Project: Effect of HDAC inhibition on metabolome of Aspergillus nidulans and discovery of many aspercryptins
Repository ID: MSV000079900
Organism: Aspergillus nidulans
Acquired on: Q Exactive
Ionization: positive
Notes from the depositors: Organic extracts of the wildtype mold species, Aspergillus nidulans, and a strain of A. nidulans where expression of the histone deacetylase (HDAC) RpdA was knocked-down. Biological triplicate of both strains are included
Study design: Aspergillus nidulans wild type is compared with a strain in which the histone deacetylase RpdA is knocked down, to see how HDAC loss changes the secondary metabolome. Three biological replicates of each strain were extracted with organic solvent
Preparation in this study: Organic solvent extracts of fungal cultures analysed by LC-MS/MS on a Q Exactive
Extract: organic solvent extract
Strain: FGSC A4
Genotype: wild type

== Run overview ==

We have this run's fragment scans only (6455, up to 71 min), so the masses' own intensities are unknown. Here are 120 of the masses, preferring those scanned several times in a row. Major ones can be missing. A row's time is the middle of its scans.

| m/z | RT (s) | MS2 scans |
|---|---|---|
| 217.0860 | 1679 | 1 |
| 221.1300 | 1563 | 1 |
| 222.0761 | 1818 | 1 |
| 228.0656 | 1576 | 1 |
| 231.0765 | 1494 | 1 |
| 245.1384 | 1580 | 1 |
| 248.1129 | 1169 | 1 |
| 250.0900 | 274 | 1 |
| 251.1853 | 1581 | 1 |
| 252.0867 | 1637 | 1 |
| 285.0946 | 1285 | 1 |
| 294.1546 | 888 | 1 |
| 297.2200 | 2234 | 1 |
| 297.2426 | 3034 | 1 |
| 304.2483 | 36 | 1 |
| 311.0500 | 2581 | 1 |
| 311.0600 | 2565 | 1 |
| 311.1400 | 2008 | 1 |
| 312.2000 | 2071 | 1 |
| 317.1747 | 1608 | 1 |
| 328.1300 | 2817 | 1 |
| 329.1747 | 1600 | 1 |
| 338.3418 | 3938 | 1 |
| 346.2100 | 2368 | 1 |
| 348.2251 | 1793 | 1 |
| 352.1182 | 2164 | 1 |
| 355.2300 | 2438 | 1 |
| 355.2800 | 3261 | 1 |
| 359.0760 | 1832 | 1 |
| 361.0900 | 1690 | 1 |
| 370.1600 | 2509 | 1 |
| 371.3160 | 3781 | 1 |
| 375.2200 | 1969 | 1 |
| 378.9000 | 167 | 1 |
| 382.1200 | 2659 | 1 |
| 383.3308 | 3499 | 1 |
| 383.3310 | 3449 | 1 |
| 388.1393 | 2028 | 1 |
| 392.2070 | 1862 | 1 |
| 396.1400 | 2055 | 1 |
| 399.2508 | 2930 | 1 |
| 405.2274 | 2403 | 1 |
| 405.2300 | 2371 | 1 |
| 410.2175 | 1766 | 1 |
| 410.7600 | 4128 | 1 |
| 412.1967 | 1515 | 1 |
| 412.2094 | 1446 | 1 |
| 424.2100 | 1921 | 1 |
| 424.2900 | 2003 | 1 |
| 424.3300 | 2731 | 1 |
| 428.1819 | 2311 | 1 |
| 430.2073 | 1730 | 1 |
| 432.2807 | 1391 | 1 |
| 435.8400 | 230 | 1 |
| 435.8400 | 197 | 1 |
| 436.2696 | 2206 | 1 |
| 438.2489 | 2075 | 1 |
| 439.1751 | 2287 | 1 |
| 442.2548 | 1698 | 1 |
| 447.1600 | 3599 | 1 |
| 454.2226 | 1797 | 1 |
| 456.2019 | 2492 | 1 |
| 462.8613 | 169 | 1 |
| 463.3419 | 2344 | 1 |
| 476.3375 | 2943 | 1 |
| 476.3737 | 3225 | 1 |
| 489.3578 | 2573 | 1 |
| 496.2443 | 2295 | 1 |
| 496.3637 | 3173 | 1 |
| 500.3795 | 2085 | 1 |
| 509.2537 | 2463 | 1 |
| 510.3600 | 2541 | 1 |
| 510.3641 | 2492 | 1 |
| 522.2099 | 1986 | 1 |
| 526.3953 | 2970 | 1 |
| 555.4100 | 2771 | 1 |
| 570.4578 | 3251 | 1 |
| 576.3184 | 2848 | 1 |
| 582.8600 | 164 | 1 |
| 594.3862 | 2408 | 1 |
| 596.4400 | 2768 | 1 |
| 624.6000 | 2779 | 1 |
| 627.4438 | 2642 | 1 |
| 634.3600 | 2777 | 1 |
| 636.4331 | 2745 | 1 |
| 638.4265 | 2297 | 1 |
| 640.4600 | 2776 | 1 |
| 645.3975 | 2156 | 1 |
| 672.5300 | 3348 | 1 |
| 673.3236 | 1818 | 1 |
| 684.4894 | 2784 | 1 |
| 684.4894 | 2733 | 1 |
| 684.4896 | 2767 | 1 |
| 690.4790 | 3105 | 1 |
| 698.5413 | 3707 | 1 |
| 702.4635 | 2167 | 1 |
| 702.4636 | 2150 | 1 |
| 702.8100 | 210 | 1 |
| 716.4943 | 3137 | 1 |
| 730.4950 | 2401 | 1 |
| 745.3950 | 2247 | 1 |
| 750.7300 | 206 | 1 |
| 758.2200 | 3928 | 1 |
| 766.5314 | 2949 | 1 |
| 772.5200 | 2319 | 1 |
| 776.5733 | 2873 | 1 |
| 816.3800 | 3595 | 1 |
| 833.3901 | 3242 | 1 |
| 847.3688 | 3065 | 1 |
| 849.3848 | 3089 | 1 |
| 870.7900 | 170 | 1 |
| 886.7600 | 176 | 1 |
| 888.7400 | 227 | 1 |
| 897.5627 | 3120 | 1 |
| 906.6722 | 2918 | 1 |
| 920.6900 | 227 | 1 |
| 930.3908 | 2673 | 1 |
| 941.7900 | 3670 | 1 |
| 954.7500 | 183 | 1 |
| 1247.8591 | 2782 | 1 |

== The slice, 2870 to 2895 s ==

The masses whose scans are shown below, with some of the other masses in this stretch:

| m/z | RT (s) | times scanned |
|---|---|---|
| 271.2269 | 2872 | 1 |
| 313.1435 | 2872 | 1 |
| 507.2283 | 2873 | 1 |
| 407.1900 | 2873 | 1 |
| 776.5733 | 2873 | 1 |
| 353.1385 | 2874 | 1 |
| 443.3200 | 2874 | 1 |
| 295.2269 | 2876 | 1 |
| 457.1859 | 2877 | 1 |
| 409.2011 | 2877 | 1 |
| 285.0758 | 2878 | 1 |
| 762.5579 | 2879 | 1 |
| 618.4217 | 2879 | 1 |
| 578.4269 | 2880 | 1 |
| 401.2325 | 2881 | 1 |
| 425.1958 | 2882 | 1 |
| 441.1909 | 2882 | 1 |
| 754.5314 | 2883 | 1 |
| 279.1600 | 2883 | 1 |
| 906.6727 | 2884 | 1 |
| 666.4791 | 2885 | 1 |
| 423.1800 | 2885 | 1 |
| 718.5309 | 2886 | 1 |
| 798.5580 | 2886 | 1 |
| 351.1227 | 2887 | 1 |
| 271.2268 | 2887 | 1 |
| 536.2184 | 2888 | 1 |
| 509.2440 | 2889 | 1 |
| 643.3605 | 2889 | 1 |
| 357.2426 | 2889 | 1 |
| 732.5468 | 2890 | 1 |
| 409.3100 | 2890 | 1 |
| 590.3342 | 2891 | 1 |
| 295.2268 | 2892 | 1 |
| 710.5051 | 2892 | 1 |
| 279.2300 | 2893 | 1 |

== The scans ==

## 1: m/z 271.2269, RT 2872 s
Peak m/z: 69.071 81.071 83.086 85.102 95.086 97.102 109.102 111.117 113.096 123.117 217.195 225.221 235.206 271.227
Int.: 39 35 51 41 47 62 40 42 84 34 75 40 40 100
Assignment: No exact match. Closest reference: 12-Hydroxy lauric acid, O=C(O)CCCCCCCCCCCO ([M+H]+ 217.1798), shifted by +54.0470 (+C4H6). 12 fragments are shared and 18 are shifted. Formula C16H30O3, [M+H]+. The formula is firmer than the structure.
Peaks:
- 69.071 C5H9+
- 81.071 C6H9+
- 83.086 C6H11+
- 85.102 C6H13+
- 95.086 C7H11+
- 97.102 C7H13+
- 109.102 C8H13+
- 111.117 C8H15+
- 113.096 C7H13O+
- 123.117 C9H15+
- 217.195 C16H25+
- 235.206 C16H27O+
- 271.227 C16H31O3+ (precursor)

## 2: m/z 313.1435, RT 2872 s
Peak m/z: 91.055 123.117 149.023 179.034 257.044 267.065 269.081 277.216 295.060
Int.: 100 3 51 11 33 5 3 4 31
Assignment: [M+H]+ of C19H20O4: Benzyl butyl phthalate, CCCCOC(=O)c1ccccc1C(=O)OCc1ccccc1, or an isomer much like it. (p = 0.91). Likely class: Benzene and substituted derivatives.
Peaks:
- 91.055 C7H7+
- 149.023 C8H5O3+
- 179.034 C9H7O4+
Structure candidates for C19H20O4 [M+H]+, most likely first:
- Benzyl butyl phthalate, CCCCOC(=O)c1ccccc1C(=O)OCc1ccccc1, p=44%
- something else, p=56%

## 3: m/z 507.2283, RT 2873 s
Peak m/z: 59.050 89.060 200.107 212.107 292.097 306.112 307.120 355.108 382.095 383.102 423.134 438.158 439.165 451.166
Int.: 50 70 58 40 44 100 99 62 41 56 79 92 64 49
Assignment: Ion C32H31N2O4+, likely [M+H]+ of C32H30N2O4; structure open. (p = 0.97).
Peaks:
- 59.050 C3H7O+
- 200.107 C13H14NO+
- 212.107 C14H14NO+
- 292.097 C18H14NO3+
- 306.112 C19H16NO3+
- 307.120 C19H17NO3+•
- 355.108 C22H15N2O3+
- 382.095 C23H14N2O4+•
- 383.102 C23H15N2O4+
- 423.134 C26H19N2O4+
- 438.158 C27H22N2O4+•
- 439.165 C27H23N2O4+
- 451.166 C28H23N2O4+
Structure candidates for C32H30N2O4 [M+H]+, most likely first:
- Asterriquinone CT5, CC(C)=CCc1[nH]c2ccccc2c1C1=C(O)C(=O)C(c2c(CC=C(C)C)[nH]c3ccccc23)=C(O)C1=O, p=16%
- CC(C)=CCc1ccc2c(C3=C(O)C(=O)C(c4c(CC=C(C)C)[nH]c5ccccc45)=C(O)C3=O)c[nH]c2c1, p=7%
- Demethylasterriquinone B1, C=CC(C)(C)c1[nH]c2ccccc2c1C1=C(O)C(=O)C(c2c[nH]c3c(CC=C(C)C)cccc23)=C(O)C1=O, p=4%
- something else, p=73%

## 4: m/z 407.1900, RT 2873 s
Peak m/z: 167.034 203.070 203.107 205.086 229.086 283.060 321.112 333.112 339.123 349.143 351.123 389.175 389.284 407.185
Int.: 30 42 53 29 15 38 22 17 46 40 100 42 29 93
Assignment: Reads as calcium adduct ion (CaC16H35N2O5S+). (p = 0.57)

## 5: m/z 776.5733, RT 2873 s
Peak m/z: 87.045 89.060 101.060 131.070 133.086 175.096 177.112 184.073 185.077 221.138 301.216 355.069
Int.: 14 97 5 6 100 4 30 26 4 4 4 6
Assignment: Best ion formula, uncertain: C38H82NO14+. (p = 0.50). Likely class: Organooxygen compounds.
Peaks:
- 87.045 C4H7O2+
- 89.060 C4H9O2+
- 101.060 C5H9O2+
- 131.070 C6H11O3+
- 133.086 C6H13O3+
- 175.096 C8H15O4+
- 177.112 C8H17O4+
- 301.216 C20H29O2+
Structure candidates for C38H78O14 [M+NH4]+, most likely first:
- CCCCCCCCCCCCOCCOCCOCCOCCOCCOCCOCCOCCOCCOCCOCCOCCOCCO, p=42%
- something else, p=58%

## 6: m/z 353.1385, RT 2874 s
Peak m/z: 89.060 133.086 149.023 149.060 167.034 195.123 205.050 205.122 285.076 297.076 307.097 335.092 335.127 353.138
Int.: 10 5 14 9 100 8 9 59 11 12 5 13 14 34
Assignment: Ion formula C21H21O5+; adduct and structure open. (p = 0.92).
Peaks:
- 149.023 C8H5O3+
- 149.060 C9H9O2+
- 167.034 C8H7O4+
- 205.050 C11H9O4+
- 205.122 C13H17O2+
- 285.076 C16H13O5+
- 297.076 C17H13O5+
- 307.097 C19H15O4+
- 335.127 C21H19O4+
- 353.138 C21H21O5+ (precursor)

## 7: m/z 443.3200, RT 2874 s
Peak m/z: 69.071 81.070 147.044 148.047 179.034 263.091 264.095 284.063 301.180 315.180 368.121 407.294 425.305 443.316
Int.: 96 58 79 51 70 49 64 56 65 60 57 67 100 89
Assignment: Low-mass fragments fit 81.070 C6H9+, 69.071 C5H9+.

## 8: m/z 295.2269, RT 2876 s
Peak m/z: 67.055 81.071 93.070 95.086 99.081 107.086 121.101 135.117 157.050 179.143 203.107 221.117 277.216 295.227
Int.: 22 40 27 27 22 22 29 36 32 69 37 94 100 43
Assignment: Ion formula C18H31O3+; adduct and structure open. (p = 1.00).
Peaks:
- 67.055 C5H7+
- 81.071 C6H9+
- 93.070 C7H9+
- 95.086 C7H11+
- 99.081 C6H11O+
- 107.086 C8H11+
- 121.101 C9H13+
- 135.117 C10H15+
- 179.143 C12H19O+
- 277.216 C18H29O2+
- 295.227 C18H31O3+ (precursor)

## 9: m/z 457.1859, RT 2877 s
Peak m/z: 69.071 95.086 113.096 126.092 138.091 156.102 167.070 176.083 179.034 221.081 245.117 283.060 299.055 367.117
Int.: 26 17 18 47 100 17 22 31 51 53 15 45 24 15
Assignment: Low-mass fragments fit 113.096 C7H13O+, 95.086 C7H11+, 69.071 C5H9+.

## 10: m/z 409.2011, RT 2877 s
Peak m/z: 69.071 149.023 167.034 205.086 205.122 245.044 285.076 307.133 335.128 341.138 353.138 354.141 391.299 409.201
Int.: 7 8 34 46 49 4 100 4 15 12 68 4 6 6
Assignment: Ion formula C25H29O5+; adduct and structure open. (p = 0.94).
Peaks:
- 69.071 C5H9+
- 149.023 C8H5O3+
- 167.034 C8H7O4+
- 205.086 C12H13O3+
- 205.122 C13H17O2+
- 245.044 C13H9O5+
- 285.076 C16H13O5+
- 307.133 C20H19O3+
- 335.128 C21H19O4+
- 341.138 C20H21O5+
- 353.138 C21H21O5+
- 409.201 C25H29O5+ (precursor)

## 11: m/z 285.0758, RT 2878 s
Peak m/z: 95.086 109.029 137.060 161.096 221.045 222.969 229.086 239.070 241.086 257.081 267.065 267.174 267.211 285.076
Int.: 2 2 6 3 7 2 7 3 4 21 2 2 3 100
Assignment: Ion formula C16H13O5+; adduct and structure open. (p = 0.99).
Peaks:
- 109.029 C6H5O2+
- 137.060 C8H9O2+
- 221.045 C11H9O5+
- 229.086 C14H13O3+
- 239.070 C15H11O3+
- 241.086 C15H13O3+
- 257.081 C15H13O4+
- 267.065 C16H11O4+
- 285.076 C16H13O5+ (precursor)

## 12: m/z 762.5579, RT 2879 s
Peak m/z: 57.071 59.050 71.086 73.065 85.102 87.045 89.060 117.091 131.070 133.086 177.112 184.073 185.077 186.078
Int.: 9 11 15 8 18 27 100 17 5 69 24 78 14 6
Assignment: Low-mass fragments fit 117.091 C6H13O2+, 89.060 C4H9O2+, 87.045 C4H7O2+, 85.102 C6H13+, 73.065 C4H9O+, 71.086 C5H11+, 59.050 C3H7O+, 57.071 C4H9+.

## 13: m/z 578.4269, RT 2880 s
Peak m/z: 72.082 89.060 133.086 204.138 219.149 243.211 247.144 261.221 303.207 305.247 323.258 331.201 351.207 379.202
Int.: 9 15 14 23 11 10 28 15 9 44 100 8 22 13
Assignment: Low-mass fragments fit 89.060 C4H9O2+, 72.082 C4H10N+.

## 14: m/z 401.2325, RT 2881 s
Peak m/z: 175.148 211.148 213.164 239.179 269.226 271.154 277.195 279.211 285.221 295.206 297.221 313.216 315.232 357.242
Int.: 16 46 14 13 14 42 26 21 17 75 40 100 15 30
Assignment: Ion formula C24H33O5+; adduct and structure open. (p = 1.00). Likely class: Steroids and steroid derivatives.
Peaks:
- 175.148 C13H19+
- 211.148 C16H19+
- 213.164 C16H21+
- 239.179 C18H23+
- 269.226 C20H29+
- 271.154 C14H23O5+
- 277.195 C21H25+
- 279.211 C21H27+
- 285.221 C20H29O+
- 295.206 C21H27O+
- 297.221 C21H29O+
- 313.216 C21H29O2+
- 315.232 C21H31O2+
- 357.242 C23H33O3+

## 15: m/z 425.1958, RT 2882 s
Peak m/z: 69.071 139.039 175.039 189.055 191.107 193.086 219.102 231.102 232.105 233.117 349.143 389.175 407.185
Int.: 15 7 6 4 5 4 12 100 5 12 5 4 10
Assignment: Ion formula C25H29O6+; adduct and structure open. (p = 0.99).
Peaks:
- 69.071 C5H9+
- 139.039 C7H7O3+
- 175.039 C10H7O3+
- 191.107 C12H15O2+
- 219.102 C13H15O3+
- 231.102 C14H15O3+
- 233.117 C14H17O3+
- 349.143 C22H21O4+
- 407.185 C25H27O5+

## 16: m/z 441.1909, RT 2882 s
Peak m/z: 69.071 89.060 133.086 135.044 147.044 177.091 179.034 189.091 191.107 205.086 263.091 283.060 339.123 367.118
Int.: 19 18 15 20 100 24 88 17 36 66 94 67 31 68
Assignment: Ion C25H29O7+, likely [M+H]+ of C25H28O7; structure open. (p = 0.92).
Peaks:
- 69.071 C5H9+
- 135.044 C8H7O2+
- 147.044 C9H7O2+
- 177.091 C11H13O2+
- 179.034 C9H7O4+
- 189.091 C12H13O2+
- 191.107 C12H15O2+
- 205.086 C12H13O3+
- 263.091 C14H15O5+
- 283.060 C16H11O5+
- 339.123 C20H19O5+
- 367.118 C21H19O6+

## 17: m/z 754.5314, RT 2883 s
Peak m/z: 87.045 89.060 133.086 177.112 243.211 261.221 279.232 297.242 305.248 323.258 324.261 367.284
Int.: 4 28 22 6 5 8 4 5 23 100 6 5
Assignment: Ion C38H76NO13+, likely [M+NH4]+ of C38H72O13; structure open. (p = 0.81).
Peaks:
- 87.045 C4H7O2+
- 89.060 C4H9O2+
- 133.086 C6H13O3+
- 177.112 C8H17O4+
- 243.211 C18H27+
- 261.221 C18H29O+
- 297.242 C18H33O3+
- 305.248 C20H33O2+
- 323.258 C20H35O3+
- 367.284 C22H39O4+

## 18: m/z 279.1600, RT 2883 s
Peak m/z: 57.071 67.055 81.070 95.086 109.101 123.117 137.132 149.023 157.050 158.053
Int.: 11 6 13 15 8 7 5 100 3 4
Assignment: Ion C16H23O4+, likely [M+H]+ of C16H22O4; structure open. (p = 0.97). Likely class: Benzene and substituted derivatives.
Peaks:
- 57.071 C4H9+
- 67.055 C5H7+
- 81.070 C6H9+
- 95.086 C7H11+
- 109.101 C8H13+
- 123.117 C9H15+
- 137.132 C10H17+
- 149.023 C8H5O3+

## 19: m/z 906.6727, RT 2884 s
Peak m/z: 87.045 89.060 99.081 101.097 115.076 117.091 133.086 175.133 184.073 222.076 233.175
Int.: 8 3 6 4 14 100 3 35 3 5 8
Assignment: Likely CC(O)COC(C)COC(C)COC(C)COC(C)COC(C)COC(C)COC(C)COC(C)COC(C)COC(C)COC(C)COC(C)COC(C)COC(C)CO (C45H92O16, [M+NH4]+). (p = 0.77). Likely class: Organooxygen compounds.
Peaks:
- 87.045 C4H7O2+
- 99.081 C6H11O+
- 115.076 C6H11O2+
- 117.091 C6H13O2+
- 175.133 C9H19O3+
- 222.076 C11H12NO4+
- 233.175 C12H25O4+
Structure candidates for C45H92O16 [M+NH4]+, most likely first:
- CC(O)COC(C)COC(C)COC(C)COC(C)COC(C)COC(C)COC(C)COC(C)COC(C)COC(C)COC(C)COC(C)COC(C)COC(C)CO, p=77%
- something else, p=23%

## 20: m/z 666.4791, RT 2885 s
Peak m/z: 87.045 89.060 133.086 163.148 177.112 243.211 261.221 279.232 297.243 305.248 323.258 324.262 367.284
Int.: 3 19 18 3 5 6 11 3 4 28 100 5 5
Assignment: Best ion formula, uncertain: C34H68NO11+. (p = 0.74).
Peaks:
- 89.060 C4H9O2+
- 133.086 C6H13O3+
- 177.112 C8H17O4+
- 243.211 C18H27+
- 261.221 C18H29O+
- 305.248 C20H33O2+
- 323.258 C20H35O3+
Structure candidates for C34H64O11 [M+NH4]+, most likely first:
- O=CCCCCCCCC=CCCCCCCCC(=O)OCCOCCOCCOCCOCCOCCOCCOCCO (in silico), p=7%
- CCCCCC1OC1CC=CCCCCCCCC(=O)OCCOCCOCCOCCOCCOCCOCCOCCO (in silico), p=4%
- something else, p=89%

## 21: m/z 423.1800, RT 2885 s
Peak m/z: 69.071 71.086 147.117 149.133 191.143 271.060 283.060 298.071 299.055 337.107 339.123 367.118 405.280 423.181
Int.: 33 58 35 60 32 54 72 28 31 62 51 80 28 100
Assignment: Ion C25H27O6+, likely [M+H]+ of C25H26O6; structure open. (p = 0.92).
Peaks:
- 69.071 C5H9+
- 71.086 C5H11+
- 147.117 C11H15+
- 149.133 C11H17+
- 191.143 C13H19O+
- 271.060 C15H11O5+
- 283.060 C16H11O5+
- 299.055 C16H11O6+
- 337.107 C20H17O5+
- 339.123 C20H19O5+
- 367.118 C21H19O6+
- 423.181 C25H27O6+ (precursor)

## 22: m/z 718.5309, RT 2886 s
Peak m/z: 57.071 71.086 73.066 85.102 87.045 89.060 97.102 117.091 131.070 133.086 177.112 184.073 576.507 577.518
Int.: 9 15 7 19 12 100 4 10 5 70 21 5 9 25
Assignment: Best ion formula, uncertain: C35H76NO13+. (p = 0.88). Likely class: Organooxygen compounds. This scan alone may not settle the call.
Peaks:
- 57.071 C4H9+
- 71.086 C5H11+
- 73.066 C4H9O+
- 85.102 C6H13+
- 87.045 C4H7O2+
- 89.060 C4H9O2+
- 97.102 C7H13+
- 117.091 C6H13O2+
- 131.070 C6H11O3+
- 133.086 C6H13O3+
- 177.112 C8H17O4+

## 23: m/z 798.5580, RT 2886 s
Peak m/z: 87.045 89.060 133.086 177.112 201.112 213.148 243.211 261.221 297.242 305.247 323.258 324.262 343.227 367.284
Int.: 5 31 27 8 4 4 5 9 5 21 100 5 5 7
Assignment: Ion C40H80NO14+, likely [M+NH4]+ of C40H76O14; structure open. (p = 0.77).
Peaks:
- 87.045 C4H7O2+
- 89.060 C4H9O2+
- 133.086 C6H13O3+
- 177.112 C8H17O4+
- 201.112 C10H17O4+
- 243.211 C18H27+
- 261.221 C18H29O+
- 297.242 C18H33O3+
- 305.247 C20H33O2+
- 323.258 C20H35O3+
- 343.227 C22H31O3+
- 367.284 C22H39O4+

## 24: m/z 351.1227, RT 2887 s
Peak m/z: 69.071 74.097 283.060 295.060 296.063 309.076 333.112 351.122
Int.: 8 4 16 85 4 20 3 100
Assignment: Ion formula C21H19O5+; adduct and structure open. (p = 1.00).
Peaks:
- 69.071 C5H9+
- 283.060 C16H11O5+
- 295.060 C17H11O5+
- 309.076 C18H13O5+
- 351.122 C21H19O5+ (precursor)

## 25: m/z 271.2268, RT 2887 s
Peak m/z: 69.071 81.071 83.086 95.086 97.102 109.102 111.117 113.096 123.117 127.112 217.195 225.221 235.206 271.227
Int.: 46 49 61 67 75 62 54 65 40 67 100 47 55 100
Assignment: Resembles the [M+H]+ spectrum of 12-Hydroxy lauric acid (O=C(O)CCCCCCCCCCCO, m/z 217.1798); the precursor differs by +C4H6. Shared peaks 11, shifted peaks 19. That gives C16H30O3 ([M+H]+). Treat the relationship as a lead only.
Peaks:
- 69.071 C5H9+
- 81.071 C6H9+
- 83.086 C6H11+
- 95.086 C7H11+
- 97.102 C7H13+
- 109.102 C8H13+
- 111.117 C8H15+
- 113.096 C7H13O+
- 123.117 C9H15+
- 127.112 C8H15O+
- 217.195 C16H25+
- 235.206 C16H27O+
- 271.227 C16H31O3+ (precursor)

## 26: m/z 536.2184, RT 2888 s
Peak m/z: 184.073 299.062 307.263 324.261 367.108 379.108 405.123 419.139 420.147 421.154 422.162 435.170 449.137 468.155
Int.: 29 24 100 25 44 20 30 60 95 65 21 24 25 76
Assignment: Losses from the precursor: C5H8 to 468.155.

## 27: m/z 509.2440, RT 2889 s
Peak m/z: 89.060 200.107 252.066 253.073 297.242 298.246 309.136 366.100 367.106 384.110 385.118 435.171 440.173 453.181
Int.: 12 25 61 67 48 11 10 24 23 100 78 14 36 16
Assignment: Ion C32H33N2O4+, likely [M+H]+ of C32H32N2O4; structure open. (p = 0.98).
Peaks:
- 200.107 C13H14NO+
- 252.066 C15H10NO3+
- 253.073 C15H11NO3+•
- 366.100 C23H14N2O3+•
- 384.110 C23H16N2O4+•
- 385.118 C23H17N2O4+
- 435.171 C28H23N2O3+
- 440.173 C27H24N2O4+•
- 453.181 C28H25N2O4+

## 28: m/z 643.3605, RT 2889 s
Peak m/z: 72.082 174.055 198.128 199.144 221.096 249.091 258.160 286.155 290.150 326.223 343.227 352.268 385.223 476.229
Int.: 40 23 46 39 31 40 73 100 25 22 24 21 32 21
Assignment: Low-mass fragments fit 72.082 C4H10N+.

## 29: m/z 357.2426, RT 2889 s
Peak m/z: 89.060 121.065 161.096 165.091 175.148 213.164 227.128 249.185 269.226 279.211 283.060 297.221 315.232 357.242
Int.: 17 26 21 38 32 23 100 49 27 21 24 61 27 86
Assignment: Best ion formula, uncertain: C23H33O3+. (p = 0.89).
Peaks:
- 121.065 C8H9O+
- 161.096 C11H13O+
- 165.091 C10H13O2+
- 175.148 C13H19+
- 213.164 C16H21+
- 249.185 C16H25O2+
- 269.226 C20H29+
- 279.211 C21H27+
- 297.221 C21H29O+
- 315.232 C21H31O2+
- 357.242 C23H33O3+ (precursor)

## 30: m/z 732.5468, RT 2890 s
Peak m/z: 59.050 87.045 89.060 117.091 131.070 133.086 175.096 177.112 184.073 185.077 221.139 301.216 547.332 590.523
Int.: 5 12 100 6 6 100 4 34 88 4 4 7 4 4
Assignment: Low-mass fragments fit 117.091 C6H13O2+, 89.060 C4H9O2+, 87.045 C4H7O2+, 59.050 C3H7O+.

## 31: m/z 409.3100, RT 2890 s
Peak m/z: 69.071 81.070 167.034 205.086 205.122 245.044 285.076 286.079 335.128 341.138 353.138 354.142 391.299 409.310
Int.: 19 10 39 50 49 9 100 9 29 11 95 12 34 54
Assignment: Ion formula C28H41O2+; adduct and structure open. This scan alone may not settle the call. Much of the strong signal is not assigned to this ion.

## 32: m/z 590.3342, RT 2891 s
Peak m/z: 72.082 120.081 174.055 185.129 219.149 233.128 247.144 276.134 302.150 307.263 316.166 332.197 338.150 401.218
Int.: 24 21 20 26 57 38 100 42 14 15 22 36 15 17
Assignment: Ion C33H44N5O5+, likely [M+H]+ of C33H43N5O5; structure open. (p = 0.78).
Peaks:
- 72.082 C4H10N+
- 120.081 C8H10N+
- 174.055 C10H8NO2+
- 185.129 C9H17N2O2+
- 219.149 C13H19N2O+
- 233.128 C13H17N2O2+
- 247.144 C14H19N2O2+
- 276.134 C14H18N3O3+
- 302.150 C16H20N3O3+
- 307.263 C20H35O2+
- 316.166 C17H22N3O3+
- 332.197 C18H26N3O3+
- 338.150 C19H20N3O3+
- 401.218 C21H29N4O4+

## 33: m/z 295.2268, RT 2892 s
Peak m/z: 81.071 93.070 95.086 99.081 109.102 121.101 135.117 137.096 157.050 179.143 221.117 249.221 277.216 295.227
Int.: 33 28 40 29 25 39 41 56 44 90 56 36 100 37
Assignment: Ion formula C18H31O3+; adduct and structure open. (p = 1.00).
Peaks:
- 81.071 C6H9+
- 93.070 C7H9+
- 95.086 C7H11+
- 99.081 C6H11O+
- 109.102 C8H13+
- 121.101 C9H13+
- 135.117 C10H15+
- 137.096 C9H13O+
- 179.143 C12H19O+
- 249.221 C17H29O+
- 277.216 C18H29O2+
- 295.227 C18H31O3+ (precursor)

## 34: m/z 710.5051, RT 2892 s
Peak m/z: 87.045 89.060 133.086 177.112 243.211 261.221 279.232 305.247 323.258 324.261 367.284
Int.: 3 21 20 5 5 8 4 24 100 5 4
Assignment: Ion C36H72NO12+, likely [M+NH4]+ of C36H68O12; structure open. (p = 0.79).
Peaks:
- 89.060 C4H9O2+
- 133.086 C6H13O3+
- 177.112 C8H17O4+
- 243.211 C18H27+
- 261.221 C18H29O+
- 305.247 C20H33O2+
- 323.258 C20H35O3+

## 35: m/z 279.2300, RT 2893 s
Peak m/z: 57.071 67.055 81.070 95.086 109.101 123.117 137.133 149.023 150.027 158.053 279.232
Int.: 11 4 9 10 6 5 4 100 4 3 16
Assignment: Best ion formula, uncertain: C18H31O2+. Much of the strong signal is not assigned to this ion.

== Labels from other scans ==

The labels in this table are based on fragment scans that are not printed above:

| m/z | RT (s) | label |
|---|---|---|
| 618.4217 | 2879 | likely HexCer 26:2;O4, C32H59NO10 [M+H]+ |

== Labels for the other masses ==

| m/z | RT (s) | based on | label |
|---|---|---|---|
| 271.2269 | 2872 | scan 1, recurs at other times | probably C16H30O3 [M+H]+ (perhaps background, or a peak's tail) |
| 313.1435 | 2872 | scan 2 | Benzyl butyl phthalate or an isomer, C19H20O4 [M+H]+, usually a lab contaminant |
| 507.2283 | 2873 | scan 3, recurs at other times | probably C32H30N2O4 [M+H]+ (perhaps background, or a peak's tail) |
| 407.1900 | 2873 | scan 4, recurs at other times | probably a calcium adduct ion (perhaps background, or a peak's tail) |
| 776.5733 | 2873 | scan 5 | tentatively C38H82NO14+ |
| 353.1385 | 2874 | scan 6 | C21H21O5+ |
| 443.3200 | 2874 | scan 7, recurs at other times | not assigned (perhaps background, or a peak's tail) |
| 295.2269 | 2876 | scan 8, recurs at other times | C18H31O3+ (perhaps background, or a peak's tail) |
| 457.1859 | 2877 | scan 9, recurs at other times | not assigned (perhaps background, or a peak's tail) |
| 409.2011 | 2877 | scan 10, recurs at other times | C25H29O5+ (perhaps background, or a peak's tail) |
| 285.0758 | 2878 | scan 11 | C16H13O5+ |
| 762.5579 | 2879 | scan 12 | not assigned |
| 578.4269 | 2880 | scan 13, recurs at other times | not assigned (perhaps background, or a peak's tail) |
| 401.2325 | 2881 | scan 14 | C24H33O5+ |
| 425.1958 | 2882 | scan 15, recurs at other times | C25H29O6+ (perhaps background, or a peak's tail) |
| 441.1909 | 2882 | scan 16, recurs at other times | probably C25H28O7 [M+H]+ (perhaps background, or a peak's tail) |
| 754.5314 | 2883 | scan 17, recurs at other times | probably C38H72O13 [M+NH4]+ (perhaps background, or a peak's tail) |
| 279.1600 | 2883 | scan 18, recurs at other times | probably C16H22O4 [M+H]+ (perhaps background, or a peak's tail) |
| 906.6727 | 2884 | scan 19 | likely CC(O)COC(C)COC(C)COC(C)COC(C)COC(C)COC(C)COC(C)COC(C)COC(C)COC(C)COC(C)COC(C)COC(C)COC(C)CO, C45H92O16 [M+NH4]+, usually a lab contaminant |
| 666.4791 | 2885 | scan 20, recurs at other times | tentatively C34H68NO11+ (perhaps background, or a peak's tail) |
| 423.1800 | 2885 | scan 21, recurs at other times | probably C25H26O6 [M+H]+ (perhaps background, or a peak's tail) |
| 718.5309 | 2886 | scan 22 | tentatively C35H76NO13+ |
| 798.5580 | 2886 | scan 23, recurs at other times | probably C40H76O14 [M+NH4]+ (perhaps background, or a peak's tail) |
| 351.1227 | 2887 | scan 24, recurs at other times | C21H19O5+ (perhaps background, or a peak's tail) |
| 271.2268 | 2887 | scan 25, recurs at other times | probably C16H30O3 [M+H]+ (perhaps background, or a peak's tail) |
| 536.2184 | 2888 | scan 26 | not assigned |
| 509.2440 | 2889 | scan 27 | probably C32H32N2O4 [M+H]+ |
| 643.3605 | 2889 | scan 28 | not assigned |
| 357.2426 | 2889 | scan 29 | tentatively C23H33O3+ |
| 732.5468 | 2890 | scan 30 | not assigned |
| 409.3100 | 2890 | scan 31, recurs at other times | probably C28H41O2+ (the spectrum may be mixed) (perhaps background, or a peak's tail) |
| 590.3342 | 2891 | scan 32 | probably C33H43N5O5 [M+H]+ |
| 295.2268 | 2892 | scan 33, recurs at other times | C18H31O3+ (perhaps background, or a peak's tail) |
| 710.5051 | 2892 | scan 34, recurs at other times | probably C36H68O12 [M+NH4]+ (perhaps background, or a peak's tail) |
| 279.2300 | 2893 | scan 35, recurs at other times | tentatively C18H31O2+ (the spectrum may be mixed) (perhaps background, or a peak's tail) |